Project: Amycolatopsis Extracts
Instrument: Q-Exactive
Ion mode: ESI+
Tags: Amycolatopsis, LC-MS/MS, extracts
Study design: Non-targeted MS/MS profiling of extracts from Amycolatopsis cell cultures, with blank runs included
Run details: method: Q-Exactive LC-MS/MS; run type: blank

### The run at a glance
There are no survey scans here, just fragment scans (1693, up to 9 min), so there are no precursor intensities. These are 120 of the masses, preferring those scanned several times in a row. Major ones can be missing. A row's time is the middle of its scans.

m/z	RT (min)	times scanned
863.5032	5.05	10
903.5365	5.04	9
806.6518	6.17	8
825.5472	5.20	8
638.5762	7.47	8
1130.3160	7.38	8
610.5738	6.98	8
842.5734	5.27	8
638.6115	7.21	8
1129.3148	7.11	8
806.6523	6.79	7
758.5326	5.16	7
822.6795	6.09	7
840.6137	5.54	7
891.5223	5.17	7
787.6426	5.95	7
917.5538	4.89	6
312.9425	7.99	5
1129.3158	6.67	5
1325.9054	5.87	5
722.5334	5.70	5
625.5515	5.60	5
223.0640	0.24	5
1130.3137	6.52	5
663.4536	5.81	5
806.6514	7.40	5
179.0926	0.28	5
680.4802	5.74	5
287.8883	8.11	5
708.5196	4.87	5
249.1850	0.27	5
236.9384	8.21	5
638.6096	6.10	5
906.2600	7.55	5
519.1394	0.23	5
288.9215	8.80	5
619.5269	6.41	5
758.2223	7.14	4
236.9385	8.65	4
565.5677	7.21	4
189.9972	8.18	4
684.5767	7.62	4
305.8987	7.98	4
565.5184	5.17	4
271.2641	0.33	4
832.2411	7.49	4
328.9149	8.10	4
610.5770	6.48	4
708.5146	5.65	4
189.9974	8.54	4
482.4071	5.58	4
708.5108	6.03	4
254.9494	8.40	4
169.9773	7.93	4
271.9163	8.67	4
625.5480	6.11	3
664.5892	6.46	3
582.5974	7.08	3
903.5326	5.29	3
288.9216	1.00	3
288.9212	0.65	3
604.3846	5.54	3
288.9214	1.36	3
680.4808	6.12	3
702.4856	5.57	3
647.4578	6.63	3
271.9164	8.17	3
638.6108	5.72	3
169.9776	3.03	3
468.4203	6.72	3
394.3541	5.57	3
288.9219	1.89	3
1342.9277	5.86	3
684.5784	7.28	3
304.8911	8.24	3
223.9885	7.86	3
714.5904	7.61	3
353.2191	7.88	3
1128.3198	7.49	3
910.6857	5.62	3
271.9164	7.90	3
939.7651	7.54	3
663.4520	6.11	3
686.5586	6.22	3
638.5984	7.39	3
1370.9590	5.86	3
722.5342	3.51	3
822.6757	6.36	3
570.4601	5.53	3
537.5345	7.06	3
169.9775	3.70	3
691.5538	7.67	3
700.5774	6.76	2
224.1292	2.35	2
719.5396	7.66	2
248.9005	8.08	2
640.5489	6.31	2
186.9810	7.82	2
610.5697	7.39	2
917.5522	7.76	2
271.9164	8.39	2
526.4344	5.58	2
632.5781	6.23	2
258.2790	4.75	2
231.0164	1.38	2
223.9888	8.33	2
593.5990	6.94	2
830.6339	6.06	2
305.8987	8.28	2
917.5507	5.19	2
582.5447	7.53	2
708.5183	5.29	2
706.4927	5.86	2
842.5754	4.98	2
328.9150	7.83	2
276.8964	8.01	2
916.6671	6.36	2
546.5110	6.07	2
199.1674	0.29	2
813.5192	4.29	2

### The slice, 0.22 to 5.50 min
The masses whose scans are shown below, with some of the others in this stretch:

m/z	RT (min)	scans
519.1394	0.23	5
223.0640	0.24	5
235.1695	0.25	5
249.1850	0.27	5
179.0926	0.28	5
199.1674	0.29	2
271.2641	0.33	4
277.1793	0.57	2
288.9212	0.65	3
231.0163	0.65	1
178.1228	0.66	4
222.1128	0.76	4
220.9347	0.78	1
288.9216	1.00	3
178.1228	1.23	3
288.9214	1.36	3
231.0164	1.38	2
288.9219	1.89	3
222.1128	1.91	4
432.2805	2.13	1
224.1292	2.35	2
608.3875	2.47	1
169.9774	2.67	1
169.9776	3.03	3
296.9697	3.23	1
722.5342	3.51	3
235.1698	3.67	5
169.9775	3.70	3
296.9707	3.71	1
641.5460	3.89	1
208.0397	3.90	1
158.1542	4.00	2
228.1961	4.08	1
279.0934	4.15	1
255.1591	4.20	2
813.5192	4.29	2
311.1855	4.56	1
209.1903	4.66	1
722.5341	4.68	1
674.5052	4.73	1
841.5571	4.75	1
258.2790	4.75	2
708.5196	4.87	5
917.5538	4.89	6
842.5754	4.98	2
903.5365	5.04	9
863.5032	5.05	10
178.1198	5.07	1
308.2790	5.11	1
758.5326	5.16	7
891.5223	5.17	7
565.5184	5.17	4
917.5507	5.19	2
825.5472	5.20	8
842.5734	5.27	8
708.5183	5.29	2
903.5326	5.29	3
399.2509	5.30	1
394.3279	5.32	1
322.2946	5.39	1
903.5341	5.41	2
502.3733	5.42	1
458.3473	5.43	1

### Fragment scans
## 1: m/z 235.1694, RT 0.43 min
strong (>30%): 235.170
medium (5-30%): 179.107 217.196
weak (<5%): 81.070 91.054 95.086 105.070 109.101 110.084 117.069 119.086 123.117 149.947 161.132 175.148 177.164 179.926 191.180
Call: Likely formula C15H22O2 ([M+H]+, ion C15H23O2+). (p = 0.96).
Peak formulas, by exact mass:
- 235.170: C15H23O2+ (precursor)
- 191.180: C14H23+
- 179.107: C11H15O2+
- 177.164: C13H21+
- 175.148: C13H19+
- 161.132: C12H17+
- 123.117: C9H15+
- 119.086: C9H11+
- 117.069: C9H9+
- 109.101: C8H13+
- 105.070: C8H9+
- 95.086: C7H11+
- 91.054: C7H7+
- 81.070: C6H9+
Possible structures for C15H22O2 [M+H]+ (probability):
- 3,5-Ditert-butyl-4-hydroxybenzaldehyde, CC(C)(C)c1cc(C=O)cc(C(C)(C)C)c1O: 0.48
- 3,5-Di-tert-butylsalicylaldehyde, CC(C)(C)c1cc(C=O)c(O)c(C(C)(C)C)c1: 0.07
- none of these: 0.45

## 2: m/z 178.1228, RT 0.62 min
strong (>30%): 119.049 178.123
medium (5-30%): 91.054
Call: Ion formula C11H16NO+; adduct and structure open. (p = 1.00).
Peak formulas, by exact mass:
- 178.123: C11H16NO+ (precursor)
- 119.049: C8H7O+
- 91.054: C7H7+
Possible structures for C11H16NO [M]+ (probability):
- trimethyl(phenacyl)azanium, C[N+](C)(C)CC(=O)c1ccccc1: 0.14
- (2-formylphenyl)methyl-trimethylazanium, C[N+](C)(C)Cc1ccccc1C=O: 0.09
- trimethyl-(4-methylbenzoyl)azanium, Cc1ccc(C(=O)[N+](C)(C)C)cc1: 0.07
- [(E)-2-(4-hydroxyphenyl)ethenyl]-trimethylazanium, C[N+](C)(C)C=Cc1ccc(O)cc1: 0.06
- none of these: 0.64

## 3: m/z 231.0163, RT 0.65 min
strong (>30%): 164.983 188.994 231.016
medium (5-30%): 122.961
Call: Likely inorganic or metal-containing ion. (p = 0.80)

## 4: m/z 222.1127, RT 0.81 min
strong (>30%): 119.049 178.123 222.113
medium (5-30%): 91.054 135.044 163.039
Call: Ion formula C12H16NO3+; adduct and structure open. (p = 1.00).
Peak formulas, by exact mass:
- 222.113: C12H16NO3+ (precursor)
- 178.123: C11H16NO+
- 163.039: C9H7O3+
- 135.044: C8H7O2+
- 119.049: C8H7O+
- 91.054: C7H7+

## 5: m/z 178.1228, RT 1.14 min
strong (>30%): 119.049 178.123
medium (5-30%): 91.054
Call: Ion formula C11H16NO+; adduct and structure open. (p = 0.94).
Peak formulas, by exact mass:
- 178.123: C11H16NO+ (precursor)
- 119.049: C8H7O+
- 91.054: C7H7+

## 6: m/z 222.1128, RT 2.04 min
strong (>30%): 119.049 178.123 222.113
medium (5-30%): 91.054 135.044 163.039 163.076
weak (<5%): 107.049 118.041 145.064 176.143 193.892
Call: Ion formula C12H16NO3+; adduct and structure open. (p = 1.00).
Peak formulas, by exact mass:
- 222.113: C12H16NO3+ (precursor)
- 178.123: C11H16NO+
- 163.076: C10H11O2+
- 163.039: C9H7O3+
- 135.044: C8H7O2+
- 119.049: C8H7O+
- 107.049: C7H7O+
- 91.054: C7H7+

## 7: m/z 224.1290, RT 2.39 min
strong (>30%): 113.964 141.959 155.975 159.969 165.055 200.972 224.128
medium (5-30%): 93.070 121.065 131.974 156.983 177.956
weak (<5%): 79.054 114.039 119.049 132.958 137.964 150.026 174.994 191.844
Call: Ion formula C12H18NO3+; adduct and structure open. Some main peaks are unassigned, so the spectrum may be mixed.

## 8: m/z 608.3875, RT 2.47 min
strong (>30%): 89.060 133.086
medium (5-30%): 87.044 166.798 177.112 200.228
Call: HO-PEG13-OH, OCCOCCOCCOCCOCCOCCOCCOCCOCCOCCOCCOCCOCCO; C26H54O14, [M+NH4]+. No standard was run. (p = 0.97).
Peak formulas, by exact mass:
- 177.112: C8H17O4+ (piece *CCOCCOCCOCCO)
- 133.086: C6H13O3+ (piece *CCOCCOCCO)
- 89.060: C4H9O2+ (piece *CCOCCO)
- 87.044: C4H7O2+
Possible structures for C26H54O14 [M+NH4]+ (probability):
- HO-PEG13-OH, OCCOCCOCCOCCOCCOCCOCCOCCOCCOCCOCCOCCOCCO: 0.97
- none of these: 0.03

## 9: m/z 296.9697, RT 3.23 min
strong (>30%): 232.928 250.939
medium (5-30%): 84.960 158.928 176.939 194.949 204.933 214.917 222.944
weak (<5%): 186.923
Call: Likely inorganic or metal-containing ion. (p = 0.80)

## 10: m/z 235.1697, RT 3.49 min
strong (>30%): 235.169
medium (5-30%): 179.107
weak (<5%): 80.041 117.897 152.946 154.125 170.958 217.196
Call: Ion formula probably C15H23O2+. (p = 0.78).
Peak formulas, by exact mass:
- 235.169: C15H23O2+ (precursor)
- 179.107: C11H15O2+

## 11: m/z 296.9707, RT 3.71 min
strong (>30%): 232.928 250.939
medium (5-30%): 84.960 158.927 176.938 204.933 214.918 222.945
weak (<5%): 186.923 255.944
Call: Likely inorganic or metal-containing ion. (p = 0.80)

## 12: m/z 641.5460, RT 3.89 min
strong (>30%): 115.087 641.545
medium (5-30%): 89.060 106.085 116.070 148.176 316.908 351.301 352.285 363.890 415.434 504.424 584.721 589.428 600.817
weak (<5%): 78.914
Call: Likely formula C37H72N2O6 ([M+H]+, ion C37H73N2O6+). (p = 0.89). Class: Carboxylic acids and derivatives.
Peak formulas, by exact mass:
- 641.545: C37H73N2O6+ (precursor)
- 504.424: C28H58NO6+
- 415.434: C30H55+
- 352.285: C21H38NO3+
- 116.070: C5H10NO2+
- 115.087: C5H11N2O+
- 106.085: C4H12NO2+
Possible structures for C37H72N2O6 [M+H]+ (probability):
- CCCCCCCCCCCCCC(O)CC(=O)OC(CCCCCCCCCCCCC)CC(=O)NC(CCCN)C(=O)O (in silico): 0.12
- CC(C)CCCCCCCCCCC(O)CC(=O)OC(CCCCCCCCCCC(C)C)CC(=O)NC(CCCN)C(=O)O (in silico): 0.05
- none of these: 0.83

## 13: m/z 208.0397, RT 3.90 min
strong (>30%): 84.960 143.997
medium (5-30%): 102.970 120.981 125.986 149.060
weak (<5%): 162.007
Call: Likely inorganic or metal-containing ion. (p = 0.80)

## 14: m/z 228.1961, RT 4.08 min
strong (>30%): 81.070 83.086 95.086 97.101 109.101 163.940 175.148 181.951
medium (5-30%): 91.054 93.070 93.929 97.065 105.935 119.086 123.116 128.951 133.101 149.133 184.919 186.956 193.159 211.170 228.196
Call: Ion formula C13H26NO2+; adduct and structure open. (p = 1.00).
Peak formulas, by exact mass:
- 228.196: C13H26NO2+ (precursor)
- 211.170: C13H23O2+
- 193.159: C13H21O+
- 175.148: C13H19+
- 149.133: C11H17+
- 133.101: C10H13+
- 123.116: C9H15+
- 119.086: C9H11+
- 109.101: C8H13+
- 97.101: C7H13+
- 97.065: C6H9O+
- 95.086: C7H11+
- 93.070: C7H9+
- 91.054: C7H7+
- 83.086: C6H11+
- 81.070: C6H9+

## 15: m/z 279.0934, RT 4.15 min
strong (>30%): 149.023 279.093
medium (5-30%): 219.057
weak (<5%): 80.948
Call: Ion formula C18H16OP+; adduct and structure open. A better scan would help confirm this.

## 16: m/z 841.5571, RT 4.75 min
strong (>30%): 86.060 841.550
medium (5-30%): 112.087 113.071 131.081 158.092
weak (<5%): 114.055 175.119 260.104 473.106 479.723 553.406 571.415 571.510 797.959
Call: Likely formula C39H72N10O10 ([M+H]+, ion C39H73N10O10+). (p = 0.83).
Peak formulas, by exact mass:
- 841.550: C39H73N10O10+ (precursor)
- 175.119: C6H15N4O2+
- 158.092: C6H12N3O2+
- 131.081: C5H11N2O2+
- 114.055: C5H8NO2+
- 113.071: C5H9N2O+
- 112.087: C5H10N3+
- 86.060: C4H8NO+
Possible structures for C39H72N10O10 [M+H]+ (probability):
- CCCCCCCCCCCCCCCC(=O)NC(CCCN(O)C=O)C(=O)NC(CCCNC(=N)N)C(=O)N(O)CCCC1NC(=O)C(CCCN(O)C=O)NC1=O (in silico): 0.08
- CC(C)CCCCCCCCCCCCC(=O)NC(CCCN(O)C=O)C(=O)NC(CCCNC(=N)N)C(=O)N(O)CCCC1NC(=O)C(CCCN(O)C=O)NC1=O (in silico): 0.03
- none of these: 0.89

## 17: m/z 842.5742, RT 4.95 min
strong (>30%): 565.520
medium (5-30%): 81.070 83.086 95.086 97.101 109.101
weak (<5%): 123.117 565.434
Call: phosphatidylinositol; PI 33:0; C42H81O13P; [M+NH4]+.
Peak formulas, by exact mass:
- 565.520: C36H69O4+
- 109.101: C8H13+
- 97.101: C7H13+
- 95.086: C7H11+
- 83.086: C6H11+
- 81.070: C6H9+

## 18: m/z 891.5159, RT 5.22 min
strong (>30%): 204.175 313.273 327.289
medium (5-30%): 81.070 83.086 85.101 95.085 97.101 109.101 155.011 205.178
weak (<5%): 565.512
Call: Small ions: 97.101 C7H13+, 85.101 C6H13+, 83.086 C6H11+.

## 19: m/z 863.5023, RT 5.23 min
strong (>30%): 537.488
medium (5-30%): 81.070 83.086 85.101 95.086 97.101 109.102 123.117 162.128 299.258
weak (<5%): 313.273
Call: This mass peaks at the same time as that of scan 17, and together they fit one molecule, C42H81O13P, as [M+NH4]+ there and [M+K]+ here. Likely the lipid PI 33:0 (C42H81O13P, [M+K]+). Another ion of the same compound would help confirm this. (p = 0.72).
Peak formulas, by exact mass:
- 313.273: C19H37O3+
- 299.258: C18H35O3+
- 123.117: C9H15+
- 109.102: C8H13+
- 97.101: C7H13+
- 95.086: C7H11+
- 85.101: C6H13+
- 83.086: C6H11+
- 81.070: C6H9+

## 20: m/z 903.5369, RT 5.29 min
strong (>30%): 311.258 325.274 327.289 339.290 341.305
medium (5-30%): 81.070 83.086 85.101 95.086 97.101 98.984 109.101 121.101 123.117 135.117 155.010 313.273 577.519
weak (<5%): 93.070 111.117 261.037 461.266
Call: Small ions: 97.101 C7H13+, 85.101 C6H13+, 83.086 C6H11+.

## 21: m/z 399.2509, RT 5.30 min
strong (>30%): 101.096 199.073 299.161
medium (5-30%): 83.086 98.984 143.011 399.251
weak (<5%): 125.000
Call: Level 2: Tri(butoxyethyl)phosphate | C18H39O7P | [M+H]+ | CCCCOCCOP(=O)(OCCOCCCC)OCCOCCCC Regioisomers cannot be ruled out by MS2. Belongs to Organic phosphoric acids and derivatives.
Peak formulas, by exact mass:
- 399.251: C18H40O7P+ (precursor)
- 299.161: C12H28O6P+ (piece *OP(=O)(OCCOCCCC)OCCOCCCC)
- 199.073: C6H16O5P+
- 143.011: C2H8O5P+
- 125.000: C2H6O4P+
- 101.096: C6H13O+ (piece *CCOCCCC)
- 98.984: H4O4P+
- 83.086: C6H11+

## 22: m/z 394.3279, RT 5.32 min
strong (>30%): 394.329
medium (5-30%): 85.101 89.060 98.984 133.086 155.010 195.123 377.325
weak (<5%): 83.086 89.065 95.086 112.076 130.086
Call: Ion formula probably C22H45NNaO3+. Another ion of the same compound would help confirm this. (p = 0.74).
Peak formulas, by exact mass:
- 394.329: C22H45NNaO3+ (precursor)
- 130.086: C6H12NO2+
- 112.076: C6H10NO+
- 95.086: C7H11+
- 85.101: C6H13+
- 83.086: C6H11+

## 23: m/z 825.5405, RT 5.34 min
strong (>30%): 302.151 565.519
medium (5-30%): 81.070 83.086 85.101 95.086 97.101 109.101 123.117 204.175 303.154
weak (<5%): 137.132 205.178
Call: [M+H]+ of PI 33:0, C42H81O13P. (p = 0.94).
Peak formulas, by exact mass:
- 565.519: C36H69O4+
- 137.132: C10H17+
- 123.117: C9H15+
- 109.101: C8H13+
- 97.101: C7H13+
- 95.086: C7H11+
- 85.101: C6H13+
- 83.086: C6H11+
- 81.070: C6H9+

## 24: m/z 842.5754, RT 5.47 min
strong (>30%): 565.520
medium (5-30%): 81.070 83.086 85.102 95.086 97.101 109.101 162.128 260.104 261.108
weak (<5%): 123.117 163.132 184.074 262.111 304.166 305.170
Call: Appears at about the same time as scan 23, and together they fit one molecule, C42H81O13P, as [M+H]+ there and [M+NH4]+ here. Fragments are those of a phosphatidylinositol. Mass fits PI 33:0, C42H81O13P, as [M+NH4]+.
Peak formulas, by exact mass:
- 565.520: C36H69O4+
- 304.166: C14H27NO4P+
- 261.108: C8H22O7P+
- 162.128: C11H16N+
- 123.117: C9H15+
- 109.101: C8H13+
- 97.101: C7H13+
- 95.086: C7H11+
- 85.102: C6H13+
- 83.086: C6H11+
- 81.070: C6H9+

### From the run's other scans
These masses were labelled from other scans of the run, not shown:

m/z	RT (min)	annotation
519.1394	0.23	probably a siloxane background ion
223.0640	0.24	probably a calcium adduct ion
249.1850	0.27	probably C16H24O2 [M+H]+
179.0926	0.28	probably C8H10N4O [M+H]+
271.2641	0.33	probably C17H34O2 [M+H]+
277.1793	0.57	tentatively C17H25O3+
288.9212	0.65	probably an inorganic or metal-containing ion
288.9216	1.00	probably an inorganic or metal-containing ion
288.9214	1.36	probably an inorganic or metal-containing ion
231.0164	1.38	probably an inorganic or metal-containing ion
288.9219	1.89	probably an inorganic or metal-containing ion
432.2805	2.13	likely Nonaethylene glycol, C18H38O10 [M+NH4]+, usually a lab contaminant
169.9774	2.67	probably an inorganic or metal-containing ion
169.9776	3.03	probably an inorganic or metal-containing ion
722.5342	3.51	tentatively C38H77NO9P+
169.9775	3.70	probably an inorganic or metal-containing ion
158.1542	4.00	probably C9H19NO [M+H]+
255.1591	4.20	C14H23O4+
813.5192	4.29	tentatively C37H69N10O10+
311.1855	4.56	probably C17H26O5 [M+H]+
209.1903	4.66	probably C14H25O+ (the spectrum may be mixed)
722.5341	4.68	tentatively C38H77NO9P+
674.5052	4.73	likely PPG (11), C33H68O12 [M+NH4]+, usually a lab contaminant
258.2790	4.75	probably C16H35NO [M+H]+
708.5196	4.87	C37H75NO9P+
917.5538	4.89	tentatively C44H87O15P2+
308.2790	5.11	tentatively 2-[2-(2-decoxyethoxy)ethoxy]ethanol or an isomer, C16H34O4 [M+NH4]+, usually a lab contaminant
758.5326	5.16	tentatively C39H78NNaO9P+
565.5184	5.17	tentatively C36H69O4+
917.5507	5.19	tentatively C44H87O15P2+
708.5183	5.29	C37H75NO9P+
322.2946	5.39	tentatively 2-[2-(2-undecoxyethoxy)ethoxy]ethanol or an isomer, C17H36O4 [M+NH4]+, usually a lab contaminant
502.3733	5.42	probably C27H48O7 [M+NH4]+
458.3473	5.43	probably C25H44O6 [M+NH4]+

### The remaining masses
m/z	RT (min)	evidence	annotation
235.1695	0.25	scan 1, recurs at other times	probably C15H22O2 [M+H]+ (perhaps background, or a peak's tail)
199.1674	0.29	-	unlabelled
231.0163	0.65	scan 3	probably an inorganic or metal-containing ion
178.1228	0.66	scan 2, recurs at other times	C11H16NO+ (perhaps background, or a peak's tail)
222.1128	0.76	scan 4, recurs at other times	C12H16NO3+ (perhaps background, or a peak's tail)
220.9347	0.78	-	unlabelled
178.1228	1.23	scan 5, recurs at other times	C11H16NO+ (perhaps background, or a peak's tail)
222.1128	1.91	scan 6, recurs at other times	C12H16NO3+ (perhaps background, or a peak's tail)
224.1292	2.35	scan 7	probably C12H18NO3+ (the spectrum may be mixed)
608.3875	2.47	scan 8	HO-PEG13-OH, C26H54O14 [M+NH4]+, usually a lab contaminant
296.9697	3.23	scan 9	probably an inorganic or metal-containing ion
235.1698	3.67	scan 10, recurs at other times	tentatively C15H23O2+ (perhaps background, or a peak's tail)
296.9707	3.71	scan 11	probably an inorganic or metal-containing ion
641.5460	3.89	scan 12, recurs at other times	probably C37H72N2O6 [M+H]+ (perhaps background, or a peak's tail)
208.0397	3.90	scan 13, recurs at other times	probably an inorganic or metal-containing ion (perhaps background, or a peak's tail)
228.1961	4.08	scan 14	C13H26NO2+
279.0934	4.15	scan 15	probably C18H16OP+
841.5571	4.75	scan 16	probably C39H72N10O10 [M+H]+
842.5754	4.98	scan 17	PI 33:0, C42H81O13P [M+NH4]+
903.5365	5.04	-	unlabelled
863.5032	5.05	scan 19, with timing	probably [M+K]+ of the molecule that gives 842.5754 (PI 33:0)
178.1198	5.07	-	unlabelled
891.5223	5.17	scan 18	unlabelled
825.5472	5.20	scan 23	PI 33:0, C42H81O13P [M+H]+
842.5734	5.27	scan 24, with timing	probably [M+NH4]+ of the molecule that gives 825.5472 (PI 33:0)
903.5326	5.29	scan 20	unlabelled
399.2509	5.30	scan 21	putatively Tri(butoxyethyl)phosphate, C18H39O7P [M+H]+, usually a lab contaminant
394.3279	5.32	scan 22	tentatively C22H45NNaO3+
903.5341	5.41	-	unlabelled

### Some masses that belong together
- At 4.98 min, 2 masses probably come from one molecule, PI 33:0 (C42H81O13P): 842.5754 [M+NH4]+ and 863.5032 [M+K]+.
- At 5.20 min, 2 masses probably come from one molecule, PI 33:0 (C42H81O13P): 825.5472 [M+H]+ and 842.5734 [M+NH4]+.